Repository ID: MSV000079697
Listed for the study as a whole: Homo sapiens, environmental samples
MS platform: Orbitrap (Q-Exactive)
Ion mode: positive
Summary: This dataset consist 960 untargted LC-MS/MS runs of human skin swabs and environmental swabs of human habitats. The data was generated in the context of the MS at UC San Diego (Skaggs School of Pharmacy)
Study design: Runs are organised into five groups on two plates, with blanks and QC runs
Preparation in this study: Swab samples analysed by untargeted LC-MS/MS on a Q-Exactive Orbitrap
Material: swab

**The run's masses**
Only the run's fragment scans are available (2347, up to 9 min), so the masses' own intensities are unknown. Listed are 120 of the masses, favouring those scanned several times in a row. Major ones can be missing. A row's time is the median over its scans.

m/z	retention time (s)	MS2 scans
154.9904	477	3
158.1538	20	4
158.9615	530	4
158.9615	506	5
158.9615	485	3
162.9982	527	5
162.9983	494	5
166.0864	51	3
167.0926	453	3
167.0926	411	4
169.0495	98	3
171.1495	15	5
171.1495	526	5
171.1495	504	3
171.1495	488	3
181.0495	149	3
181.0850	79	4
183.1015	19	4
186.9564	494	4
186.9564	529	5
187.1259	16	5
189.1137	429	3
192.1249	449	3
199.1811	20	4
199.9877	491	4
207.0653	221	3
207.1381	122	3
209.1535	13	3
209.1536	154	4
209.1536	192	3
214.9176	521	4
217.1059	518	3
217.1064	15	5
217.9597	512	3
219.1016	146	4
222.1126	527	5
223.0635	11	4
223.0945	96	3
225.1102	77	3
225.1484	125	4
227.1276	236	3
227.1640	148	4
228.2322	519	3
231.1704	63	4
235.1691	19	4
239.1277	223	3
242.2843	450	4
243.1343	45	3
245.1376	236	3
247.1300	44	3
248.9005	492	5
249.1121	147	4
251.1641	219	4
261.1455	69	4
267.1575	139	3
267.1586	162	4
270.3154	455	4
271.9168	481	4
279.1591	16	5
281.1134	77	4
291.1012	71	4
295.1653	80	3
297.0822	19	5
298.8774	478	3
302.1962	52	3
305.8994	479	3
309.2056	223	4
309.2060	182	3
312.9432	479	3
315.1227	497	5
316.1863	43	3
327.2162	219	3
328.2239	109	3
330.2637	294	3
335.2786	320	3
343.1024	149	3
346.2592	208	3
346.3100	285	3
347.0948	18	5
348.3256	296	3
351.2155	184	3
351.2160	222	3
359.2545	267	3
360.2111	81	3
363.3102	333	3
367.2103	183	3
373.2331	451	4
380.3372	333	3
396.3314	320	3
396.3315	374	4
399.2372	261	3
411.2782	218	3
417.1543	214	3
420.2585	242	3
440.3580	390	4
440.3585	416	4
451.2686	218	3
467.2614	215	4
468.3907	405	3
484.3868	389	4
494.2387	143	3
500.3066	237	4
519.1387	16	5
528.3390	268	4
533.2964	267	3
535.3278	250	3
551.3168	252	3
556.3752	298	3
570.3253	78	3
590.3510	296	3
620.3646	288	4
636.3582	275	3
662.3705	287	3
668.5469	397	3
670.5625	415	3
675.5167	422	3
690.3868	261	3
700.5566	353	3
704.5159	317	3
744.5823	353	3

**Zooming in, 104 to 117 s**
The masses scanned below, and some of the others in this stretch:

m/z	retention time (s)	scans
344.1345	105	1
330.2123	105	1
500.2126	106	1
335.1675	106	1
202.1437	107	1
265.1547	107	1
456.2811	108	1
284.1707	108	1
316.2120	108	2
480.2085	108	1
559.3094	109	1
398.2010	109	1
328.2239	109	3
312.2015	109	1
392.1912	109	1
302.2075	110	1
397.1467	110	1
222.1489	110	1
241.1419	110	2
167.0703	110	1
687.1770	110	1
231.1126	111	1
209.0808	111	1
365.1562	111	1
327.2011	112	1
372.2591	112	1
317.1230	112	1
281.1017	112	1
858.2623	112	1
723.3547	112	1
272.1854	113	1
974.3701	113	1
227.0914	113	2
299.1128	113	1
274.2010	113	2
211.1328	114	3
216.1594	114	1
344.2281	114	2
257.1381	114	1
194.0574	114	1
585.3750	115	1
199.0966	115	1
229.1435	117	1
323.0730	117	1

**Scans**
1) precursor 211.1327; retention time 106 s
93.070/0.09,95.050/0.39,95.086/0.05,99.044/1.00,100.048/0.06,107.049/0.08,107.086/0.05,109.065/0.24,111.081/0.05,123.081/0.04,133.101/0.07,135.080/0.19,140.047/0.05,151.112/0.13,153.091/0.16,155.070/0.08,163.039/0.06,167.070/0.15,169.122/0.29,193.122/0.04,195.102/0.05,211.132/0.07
Composition C12H19O3+; not identified further. Estimated probability 1.00.
Peak assignments: 93.070: C7H9+ | 95.050: C6H7O+ | 95.086: C7H11+ | 99.044: C5H7O2+ | 107.049: C7H7O+ | 107.086: C8H11+ | 109.065: C7H9O+ | 111.081: C7H11O+ | 123.081: C8H11O+ (C4H8O2 lost) | 133.101: C10H13+ (C2H6O3 lost) | 135.080: C9H11O+ (C3H8O2 lost) | 151.112: C10H15O+ (C2H4O2 lost) | 153.091: C9H13O2+ (C3H6O lost) | 155.070: C8H11O3+ (C4H8 lost) | 167.070: C9H11O3+ (C3H8 lost) | 169.122: C10H17O2+ (C2H2O lost) | 193.122: C12H17O2+ (H2O lost) | 195.102: C11H15O3+ (CH4 lost) | 211.132: C12H19O3+ precursor

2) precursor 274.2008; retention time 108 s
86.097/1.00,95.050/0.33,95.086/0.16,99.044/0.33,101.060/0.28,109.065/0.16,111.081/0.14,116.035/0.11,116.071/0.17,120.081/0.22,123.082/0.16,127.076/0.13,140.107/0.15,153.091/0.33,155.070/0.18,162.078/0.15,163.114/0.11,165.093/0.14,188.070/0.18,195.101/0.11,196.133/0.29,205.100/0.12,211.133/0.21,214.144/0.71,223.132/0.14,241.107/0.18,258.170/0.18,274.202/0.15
Ion formula probably C14H28NO4+. This scan alone may not settle the call. Estimated probability 0.83.
Peak assignments: 86.097: C5H12N+ | 95.050: C6H7O+ | 95.086: C7H11+ | 99.044: C5H7O2+ | 101.060: C5H9O2+ | 109.065: C7H9O+ | 111.081: C7H11O+ | 116.035: C4H6NO3+ | 116.071: C5H10NO2+ | 120.081: C8H10N+ | 127.076: C7H11O2+ | 140.107: C8H14NO+ | 196.133: C11H18NO2+ | 211.133: C12H19O3+ | 214.144: C11H20NO3+ (C3H8O lost) | 258.170: C13H24NO4+ (CH4 lost) | 274.202: C14H28NO4+ precursor

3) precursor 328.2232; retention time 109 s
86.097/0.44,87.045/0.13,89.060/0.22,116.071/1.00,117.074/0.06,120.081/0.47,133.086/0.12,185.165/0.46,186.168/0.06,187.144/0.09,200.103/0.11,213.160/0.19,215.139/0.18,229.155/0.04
Likely formula C16H29N3O4 ([M+H]+, ion C16H30N3O4+). Estimated probability 0.96. Class: Carboxylic acids and derivatives.
Ranked candidates for C16H29N3O4 [M+H]+: 7% Leu-Val-Pro, CC(C)CC(N)C(=O)NC(C(=O)N1CCCC1C(=O)O)C(C)C | 5% Val-Leu-Pro, CC(C)CC(NC(=O)C(N)C(C)C)C(=O)N1CCCC1C(=O)O | 4% Ile-Val-Pro, CCC(C)C(N)C(=O)NC(C(=O)N1CCCC1C(=O)O)C(C)C | 84% something else
Peak assignments: 86.097: C5H12N+ | 87.045: C4H7O2+ | 116.071: C5H10NO2+ | 120.081: C8H10N+ | 185.165: C10H21N2O+ | 187.144: C9H19N2O2+ | 200.103: C8H14N3O3+ | 213.160: C11H21N2O2+ | 215.139: C10H19N2O3+ | 229.155: C11H21N2O3+ (C5H9NO lost)

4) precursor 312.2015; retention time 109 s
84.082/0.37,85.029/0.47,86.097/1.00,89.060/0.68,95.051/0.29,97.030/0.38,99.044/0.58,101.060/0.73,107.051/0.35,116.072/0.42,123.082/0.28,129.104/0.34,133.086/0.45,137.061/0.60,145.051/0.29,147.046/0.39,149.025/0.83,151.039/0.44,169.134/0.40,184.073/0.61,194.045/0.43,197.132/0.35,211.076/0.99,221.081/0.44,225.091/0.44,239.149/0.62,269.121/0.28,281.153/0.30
Low-mass fragments fit 169.134 C9H17N2O+, 133.086 C6H13O3+, 101.060 C5H9O2+, 99.044 C5H7O2+, 89.060 C4H9O2+, 86.097 C5H12N+, 85.029 C4H5O2+. Possible markers: 133.086 (polyethylene glycol unit), 89.060 (polyethylene glycol unit).

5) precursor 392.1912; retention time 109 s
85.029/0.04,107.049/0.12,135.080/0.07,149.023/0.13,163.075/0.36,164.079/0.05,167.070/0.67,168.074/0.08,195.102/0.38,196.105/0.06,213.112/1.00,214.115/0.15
[M+NH4]+ of C17H26O9; a weak lead is Dihydrosyringin, COc1cc(CCCO)cc(OC)c1OC1OC(CO)C(O)C(O)C1O or something close to it. Estimated probability 0.62. Class: Organooxygen compounds.
Peak assignments: 85.029: C4H5O2+ | 107.049: C7H7O+ | 135.080: C9H11O+ | 149.023: C8H5O3+ | 163.075: C10H11O2+ | 167.070: C9H11O3+ | 195.102: C11H15O3+ | 213.112: C11H17O4+

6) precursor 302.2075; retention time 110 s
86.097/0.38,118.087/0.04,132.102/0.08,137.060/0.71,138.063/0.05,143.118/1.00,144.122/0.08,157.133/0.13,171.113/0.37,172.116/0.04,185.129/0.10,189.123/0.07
Likely formula C14H27N3O4 ([M+H]+, ion C14H28N3O4+). Estimated probability 0.89.
Ranked candidates for C14H27N3O4 [M+H]+: 18% Ala-Val-Leu, CC(C)CC(NC(=O)C(NC(=O)C(C)N)C(C)C)C(=O)O | 9% Ala-Val-Ile, CCC(C)C(NC(=O)C(NC(=O)C(C)N)C(C)C)C(=O)O | 73% something else
Peak assignments: 86.097: C5H12N+ | 118.087: C5H12NO2+ | 132.102: C6H14NO2+ | 137.060: C8H9O2+ | 143.118: C7H15N2O+ | 157.133: C8H17N2O+ | 171.113: C8H15N2O2+ | 185.129: C9H17N2O2+ | 189.123: C8H17N2O3+

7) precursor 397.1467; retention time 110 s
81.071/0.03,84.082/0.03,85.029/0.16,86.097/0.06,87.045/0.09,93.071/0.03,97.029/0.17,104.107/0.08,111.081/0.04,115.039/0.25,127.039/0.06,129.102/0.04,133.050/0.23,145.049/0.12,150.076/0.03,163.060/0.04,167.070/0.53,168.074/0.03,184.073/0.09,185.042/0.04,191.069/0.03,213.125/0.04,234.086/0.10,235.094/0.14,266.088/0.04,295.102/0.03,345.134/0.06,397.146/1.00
Elutes with scan 5, and together they fit one molecule, C17H26O9, as [M+NH4]+ there and [M+Na]+ here. Going by this scan only: Candidate ion formulas, none certain: C15H21N6O7+, score 0.38. Neutral losses: C6H10O5 to 235.094. Low-mass fragments fit 150.076 C5H12NO4+, 129.102 C6H13N2O+, 127.039 C6H7O3+, 115.039 C5H7O3+, 111.081 C7H11O+, 104.107 C5H14NO+, 97.029 C5H5O2+, 87.045 C4H7O2+, 86.097 C5H12N+, 85.029 C4H5O2+, 84.082 C5H10N+. Possible markers: 104.107 (choline).

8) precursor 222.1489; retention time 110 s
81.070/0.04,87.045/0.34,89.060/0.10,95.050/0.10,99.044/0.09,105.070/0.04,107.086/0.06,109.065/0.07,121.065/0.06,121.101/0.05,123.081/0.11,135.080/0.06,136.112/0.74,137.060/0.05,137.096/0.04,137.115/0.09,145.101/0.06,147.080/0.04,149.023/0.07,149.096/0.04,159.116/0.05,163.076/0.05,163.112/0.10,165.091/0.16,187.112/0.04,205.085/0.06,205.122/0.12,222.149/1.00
Composition C13H20NO2+; not identified further. Estimated probability 1.00.
Peak assignments: 81.070: C6H9+ | 87.045: C4H7O2+ | 95.050: C6H7O+ | 99.044: C5H7O2+ | 105.070: C8H9+ | 107.086: C8H11+ | 109.065: C7H9O+ | 121.065: C8H9O+ | 121.101: C9H13+ | 123.081: C8H11O+ (C5H9NO lost) | 135.080: C9H11O+ (C4H9NO lost) | 136.112: C9H14N+ (C4H6O2 lost) | 137.060: C8H9O2+ (C5H11N lost) | 137.096: C9H13O+ (C4H7NO lost) | 145.101: C11H13+ (C2H7NO2 lost) | 147.080: C10H11O+ (C3H9NO lost) | 149.096: C10H13O+ (C3H7NO lost) | 159.116: C12H15+ (CH5NO2 lost) | 163.076: C10H11O2+ (C3H9N lost) | 163.112: C11H15O+ (C2H5NO lost) | 165.091: C10H13O2+ (C3H7N lost) | 187.112: C13H15O+ (H2O + NH3 lost) | 205.122: C13H17O2+ (NH3 lost) | 222.149: C13H20NO2+ precursor

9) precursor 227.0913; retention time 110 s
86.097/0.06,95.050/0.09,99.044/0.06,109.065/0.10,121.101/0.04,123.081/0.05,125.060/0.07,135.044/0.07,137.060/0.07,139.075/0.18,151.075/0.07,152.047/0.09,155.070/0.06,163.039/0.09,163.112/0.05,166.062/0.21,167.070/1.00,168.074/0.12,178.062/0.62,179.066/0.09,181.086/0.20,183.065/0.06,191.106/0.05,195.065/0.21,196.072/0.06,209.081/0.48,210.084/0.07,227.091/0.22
Composition C11H15O5+; not identified further. Estimated probability 1.00.
Peak assignments: 95.050: C6H7O+ | 99.044: C5H7O2+ | 109.065: C7H9O+ | 121.101: C9H13+ | 123.081: C8H11O+ | 125.060: C7H9O2+ | 135.044: C8H7O2+ (C3H8O3 lost) | 137.060: C8H9O2+ (C3H6O3 lost) | 139.075: C8H11O2+ (C3H4O3 lost) | 151.075: C9H11O2+ (C2H4O3 lost) | 155.070: C8H11O3+ (C3H4O2 lost) | 163.039: C9H7O3+ | 166.062: C9H10O3+• | 167.070: C9H11O3+ (C2H4O2 lost) | 178.062: C10H10O3+• | 181.086: C10H13O3+ (CH2O2 lost) | 183.065: C9H11O4+ (C2H4O lost) | 195.065: C10H11O4+ (CH4O lost) | 209.081: C11H13O4+ (H2O lost) | 227.091: C11H15O5+ precursor

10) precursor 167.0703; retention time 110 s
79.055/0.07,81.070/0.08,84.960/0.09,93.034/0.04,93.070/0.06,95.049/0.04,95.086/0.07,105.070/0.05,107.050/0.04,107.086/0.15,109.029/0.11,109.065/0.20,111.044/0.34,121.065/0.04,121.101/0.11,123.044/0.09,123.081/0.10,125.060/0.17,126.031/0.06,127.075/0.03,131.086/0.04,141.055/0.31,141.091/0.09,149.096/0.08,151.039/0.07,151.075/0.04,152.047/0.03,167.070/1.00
Composition C9H11O3+; not identified further. Estimated probability 1.00.
Peak assignments: 79.055: C6H7+ (C3H4O3 lost) | 81.070: C6H9+ (C3H2O3 lost) | 93.034: C6H5O+ (C3H6O2 lost) | 93.070: C7H9+ (C2H2O3 lost) | 95.049: C6H7O+ (C3H4O2 lost) | 95.086: C7H11+ (C2O3 lost) | 105.070: C8H9+ (CH2O3 lost) | 107.050: C7H7O+ (C2H4O2 lost) | 109.029: C6H5O2+ (C3H6O lost) | 109.065: C7H9O+ (C2H2O2 lost) | 111.044: C6H7O2+ (C3H4O lost) | 121.065: C8H9O+ (CH2O2 lost) | 123.044: C7H7O2+ (C2H4O lost) | 123.081: C8H11O+ (CO2 lost) | 125.060: C7H9O2+ (C2H2O lost) | 126.031: C6H6O3+• | 141.055: C7H9O3+ (C2H2 lost) | 151.039: C8H7O3+ (CH4 lost) | 152.047: C8H8O3+• | 167.070: C9H11O3+ precursor

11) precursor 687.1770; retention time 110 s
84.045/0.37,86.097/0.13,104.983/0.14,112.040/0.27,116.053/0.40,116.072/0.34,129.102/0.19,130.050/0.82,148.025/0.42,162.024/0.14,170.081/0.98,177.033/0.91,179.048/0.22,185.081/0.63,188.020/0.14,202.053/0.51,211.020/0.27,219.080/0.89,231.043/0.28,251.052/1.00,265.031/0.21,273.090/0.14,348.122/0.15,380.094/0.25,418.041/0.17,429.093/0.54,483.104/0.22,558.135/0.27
Neutral losses: C5H7NO3 to 558.135. Low-mass fragments fit 130.050 C5H8NO3+, 129.102 C6H13N2O+, 112.040 C5H6NO2+, 86.097 C5H12N+, 84.045 C4H6NO+. Possible markers: 84.045 (glutamate or glutamine fragment).

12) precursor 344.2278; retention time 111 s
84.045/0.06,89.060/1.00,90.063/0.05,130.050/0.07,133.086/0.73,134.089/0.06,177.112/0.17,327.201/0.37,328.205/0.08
heptaethylene glycol, OCCOCCOCCOCCOCCOCCOCCO; C14H30O8, [M+NH4]+. No standard was run. Estimated probability 0.96.
Ranked candidates for C14H30O8 [M+NH4]+: 96% heptaethylene glycol, OCCOCCOCCOCCOCCOCCOCCO | 4% something else
Peak assignments: 89.060: C4H9O2+ (piece *CCOCCO) | 133.086: C6H13O3+ (piece *CCOCCOCCO) | 177.112: C8H17O4+ (piece *CCOCCOCCOCCO) | 327.201: C14H31O8+ (NH3 lost)

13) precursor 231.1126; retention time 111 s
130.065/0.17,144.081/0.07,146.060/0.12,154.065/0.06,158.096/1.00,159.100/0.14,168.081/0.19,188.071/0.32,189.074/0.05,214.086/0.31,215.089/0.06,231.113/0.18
C13H14N2O2, seen as [M+H]+. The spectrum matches Tetrahydroharman-3-carboxylic acid, O=C(O)C1Cc2c([nH]c3ccccc23)C(C)N1 (MSI level 2).
Peak assignments: 130.065: C9H8N+ indolylmethyl (quinolinium) | 144.081: C10H10N+ (C3H5NO2 lost) | 146.060: C9H8NO+ (C4H7NO lost) | 154.065: C11H8N+ (C2H7NO2 lost) | 158.096: C11H12N+ (C2H3NO2 lost) | 168.081: C12H10N+ (CH5NO2 lost) | 188.071: C11H10NO2+ (C2H5N lost) | 214.086: C13H12NO2+ (NH3 lost) | 231.113: C13H15N2O2+ precursor

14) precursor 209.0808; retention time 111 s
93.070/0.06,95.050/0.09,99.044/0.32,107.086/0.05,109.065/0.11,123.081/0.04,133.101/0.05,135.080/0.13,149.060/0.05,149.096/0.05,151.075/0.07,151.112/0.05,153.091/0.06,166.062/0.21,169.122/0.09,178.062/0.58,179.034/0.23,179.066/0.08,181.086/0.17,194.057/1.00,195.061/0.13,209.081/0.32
Composition C11H13O4+; not identified further. Estimated probability 0.99.
Peak assignments: 93.070: C7H9+ | 95.050: C6H7O+ | 99.044: C5H7O2+ | 107.086: C8H11+ | 109.065: C7H9O+ | 123.081: C8H11O+ (C3H2O3 lost) | 135.080: C9H11O+ (C2H2O3 lost) | 149.060: C9H9O2+ (C2H4O2 lost) | 151.075: C9H11O2+ (C2H2O2 lost) | 153.091: C9H13O2+ (C2O2 lost) | 166.062: C9H10O3+• | 178.062: C10H10O3+• | 179.034: C9H7O4+ (C2H6 lost) | 181.086: C10H13O3+ (CO lost) | 194.057: C10H10O4+• | 209.081: C11H13O4+ precursor

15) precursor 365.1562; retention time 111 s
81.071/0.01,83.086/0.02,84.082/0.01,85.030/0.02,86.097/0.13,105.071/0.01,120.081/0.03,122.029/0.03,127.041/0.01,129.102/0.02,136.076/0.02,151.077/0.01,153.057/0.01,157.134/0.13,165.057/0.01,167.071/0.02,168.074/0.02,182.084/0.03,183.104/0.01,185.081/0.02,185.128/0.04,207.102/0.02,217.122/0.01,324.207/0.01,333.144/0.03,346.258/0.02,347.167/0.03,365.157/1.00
Comes out with scan 12, and the two masses fit one molecule, C14H30O8, as [M+NH4]+ there and [M+K]+ here. From this scan alone: Low-mass fragments fit 157.134 C8H17N2O+, 136.076 C8H10NO+, 129.102 C6H13N2O+, 120.081 C8H10N+, 86.097 C5H12N+, 83.086 C6H11+. Possible markers: 136.076 (tyrosine immonium), 120.081 (phenylalanine immonium), 86.097 (leucine or isoleucine immonium).

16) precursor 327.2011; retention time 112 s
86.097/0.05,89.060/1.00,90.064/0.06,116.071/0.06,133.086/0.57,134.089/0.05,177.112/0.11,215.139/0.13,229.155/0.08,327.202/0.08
Appears at about the same time as scan 12, and the two masses fit one molecule, C14H30O8, as [M+NH4]+ there and [M+H]+ here. heptaethylene glycol, OCCOCCOCCOCCOCCOCCOCCO; C14H30O8, [M+H]+. No standard was run. Estimated probability 0.93.
Ranked candidates for C14H30O8 [M+H]+: 93% heptaethylene glycol, OCCOCCOCCOCCOCCOCCOCCO | 7% something else
Peak assignments: 89.060: C4H9O2+ (piece *CCOCCO) | 133.086: C6H13O3+ (piece *CCOCCOCCO) | 177.112: C8H17O4+ (piece *CCOCCOCCOCCO) | 327.202: C14H31O8+ precursor

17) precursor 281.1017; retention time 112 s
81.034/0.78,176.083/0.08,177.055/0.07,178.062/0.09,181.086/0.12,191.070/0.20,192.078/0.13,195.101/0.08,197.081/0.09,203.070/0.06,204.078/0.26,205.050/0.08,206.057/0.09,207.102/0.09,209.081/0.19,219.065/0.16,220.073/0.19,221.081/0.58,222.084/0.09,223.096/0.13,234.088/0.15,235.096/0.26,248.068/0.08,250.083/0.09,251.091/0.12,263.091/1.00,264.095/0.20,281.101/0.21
Composition C14H17O6+; not identified further. Estimated probability 0.99.
Peak assignments: 81.034: C5H5O+ | 177.055: C10H9O3+ | 181.086: C10H13O3+ | 191.070: C11H11O3+ (C3H6O3 lost) | 192.078: C11H12O3+• | 195.101: C11H15O3+ (C3H2O3 lost) | 197.081: C10H13O4+ (C4H4O2 lost) | 203.070: C12H11O3+ (C2H6O3 lost) | 204.078: C12H12O3+• | 205.050: C11H9O4+ (C3H8O2 lost) | 207.102: C12H15O3+ (C2H2O3 lost) | 209.081: C11H13O4+ (C3H4O2 lost) | 219.065: C12H11O4+ (C2H6O2 lost) | 220.073: C12H12O4+• | 221.081: C12H13O4+ (C2H4O2 lost) | 223.096: C12H15O4+ (C2H2O2 lost) | 234.088: C13H14O4+• | 235.096: C13H15O4+ (CH2O2 lost) | 251.091: C13H15O5+ (CH2O lost) | 263.091: C14H15O5+ (H2O lost) | 281.101: C14H17O6+ precursor

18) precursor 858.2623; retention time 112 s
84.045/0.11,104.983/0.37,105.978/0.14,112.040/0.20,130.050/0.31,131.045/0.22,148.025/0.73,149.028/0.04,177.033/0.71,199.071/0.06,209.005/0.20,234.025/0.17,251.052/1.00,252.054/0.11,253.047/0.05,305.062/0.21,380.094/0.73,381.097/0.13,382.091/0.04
Low-mass fragments fit 130.050 C5H8NO3+, 112.040 C5H6NO2+, 84.045 C4H6NO+.

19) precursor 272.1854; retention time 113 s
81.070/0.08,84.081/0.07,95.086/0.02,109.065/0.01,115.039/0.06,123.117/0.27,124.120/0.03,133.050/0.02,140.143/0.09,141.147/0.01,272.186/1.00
Likely formula C14H25NO4 ([M+H]+, ion C14H26NO4+). Estimated probability 0.97.
Ranked candidates for C14H25NO4 [M+H]+: 39% CC1(C)CC(OC(=O)CCCC(=O)O)CC(C)(C)N1 | 24% COC(=O)CCC(=O)OC1CC(C)(C)NC(C)(C)C1 | 5% CC(CC(=O)OC1CC(C)(C)NC(C)(C)C1)C(=O)O | 32% something else
Peak assignments: 81.070: C6H9+ | 84.081: C5H10N+ | 95.086: C7H11+ | 109.065: C7H9O+ | 115.039: C5H7O3+ | 123.117: C9H15+ | 133.050: C5H9O4+ | 140.143: C9H18N+ | 272.186: C14H26NO4+ precursor

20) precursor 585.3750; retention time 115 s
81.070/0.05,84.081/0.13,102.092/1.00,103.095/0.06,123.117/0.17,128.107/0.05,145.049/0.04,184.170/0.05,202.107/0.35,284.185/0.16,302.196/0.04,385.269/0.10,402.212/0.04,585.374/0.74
Ion formula probably C30H53N2O9+. Estimated probability 0.69.
Ranked candidates for C30H52N2O9 [M+H]+: 10% CC1(C)CC(OC(=O)CCC(=O)OC2CC(C)(C)N(CCOC(=O)CCC(=O)O)C(C)(C)C2)CC(C)(C)N1CCO (in silico) | 90% something else
Peak assignments: 81.070: C6H9+ | 84.081: C5H10N+ | 102.092: C5H12NO+ | 123.117: C9H15+ | 128.107: C7H14NO+ | 145.049: C6H9O4+ | 184.170: C11H22NO+ | 202.107: C9H16NO4+ | 284.185: C15H26NO4+ | 302.196: C15H28NO5+ | 385.269: C20H37N2O5+ | 402.212: C19H32NO8+ | 585.374: C30H53N2O9+ precursor

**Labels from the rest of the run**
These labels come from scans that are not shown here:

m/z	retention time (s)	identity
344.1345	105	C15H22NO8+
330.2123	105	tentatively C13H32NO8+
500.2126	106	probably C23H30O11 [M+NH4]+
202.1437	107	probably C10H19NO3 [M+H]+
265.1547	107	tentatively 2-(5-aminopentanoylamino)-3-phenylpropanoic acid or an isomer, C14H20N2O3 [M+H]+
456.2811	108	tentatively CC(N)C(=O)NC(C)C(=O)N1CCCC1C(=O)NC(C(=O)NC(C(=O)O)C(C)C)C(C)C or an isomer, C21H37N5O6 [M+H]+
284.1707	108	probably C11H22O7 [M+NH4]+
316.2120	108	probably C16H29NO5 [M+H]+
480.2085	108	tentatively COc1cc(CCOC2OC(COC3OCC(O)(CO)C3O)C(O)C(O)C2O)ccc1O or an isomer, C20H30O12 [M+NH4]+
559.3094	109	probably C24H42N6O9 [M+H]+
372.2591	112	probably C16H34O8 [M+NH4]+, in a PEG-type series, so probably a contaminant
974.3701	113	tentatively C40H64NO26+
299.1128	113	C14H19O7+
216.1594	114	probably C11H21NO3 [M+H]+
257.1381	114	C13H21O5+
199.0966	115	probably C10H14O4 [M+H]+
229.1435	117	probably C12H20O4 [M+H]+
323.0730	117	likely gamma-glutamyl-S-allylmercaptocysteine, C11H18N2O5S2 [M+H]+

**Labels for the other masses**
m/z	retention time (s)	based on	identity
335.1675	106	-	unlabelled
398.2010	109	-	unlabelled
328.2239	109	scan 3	probably C16H29N3O4 [M+H]+
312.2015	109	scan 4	unlabelled
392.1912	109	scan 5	tentatively Dihydrosyringin or an isomer, C17H26O9 [M+NH4]+
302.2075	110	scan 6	probably C14H27N3O4 [M+H]+
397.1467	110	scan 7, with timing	probably [M+Na]+ of the molecule that gives 392.1912 (tentatively Dihydrosyringin or an isomer)
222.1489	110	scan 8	C13H20NO2+
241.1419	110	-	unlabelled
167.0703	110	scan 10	C9H11O3+
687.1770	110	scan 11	unlabelled
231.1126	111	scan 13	putatively Tetrahydroharman-3-carboxylic acid, C13H14N2O2 [M+H]+
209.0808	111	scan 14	C11H13O4+
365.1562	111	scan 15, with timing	probably [M+K]+ of the molecule that gives 327.2011 (heptaethylene glycol), usually a lab contaminant
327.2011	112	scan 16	heptaethylene glycol, C14H30O8 [M+H]+, usually a lab contaminant
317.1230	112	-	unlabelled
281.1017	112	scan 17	C14H17O6+
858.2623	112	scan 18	unlabelled
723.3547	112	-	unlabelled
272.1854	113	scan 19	probably C14H25NO4 [M+H]+
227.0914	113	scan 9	C11H15O5+
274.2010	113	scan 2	tentatively C14H28NO4+
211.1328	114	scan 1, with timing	probably [M+H-H2O]+ of the molecule that gives 229.1435 (C12H20O4)
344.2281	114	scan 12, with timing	probably [M+NH4]+ of the molecule that gives 327.2011 (heptaethylene glycol), usually a lab contaminant
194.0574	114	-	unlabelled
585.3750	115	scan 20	tentatively C30H53N2O9+

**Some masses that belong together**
- At 109 s, 2 masses probably come from one molecule, tentatively Dihydrosyringin or an isomer (C17H26O9): 392.1912 [M+NH4]+ and 397.1467 [M+Na]+.
- At 112 s, 3 masses probably come from one molecule, heptaethylene glycol (C14H30O8), usually a lab contaminant: 327.2011 [M+H]+, 344.2281 [M+NH4]+ and 365.1562 [M+K]+.
- At 117 s, 2 masses probably come from one molecule, C12H20O4: 229.1435 [M+H]+ and 211.1328 [M+H-H2O]+.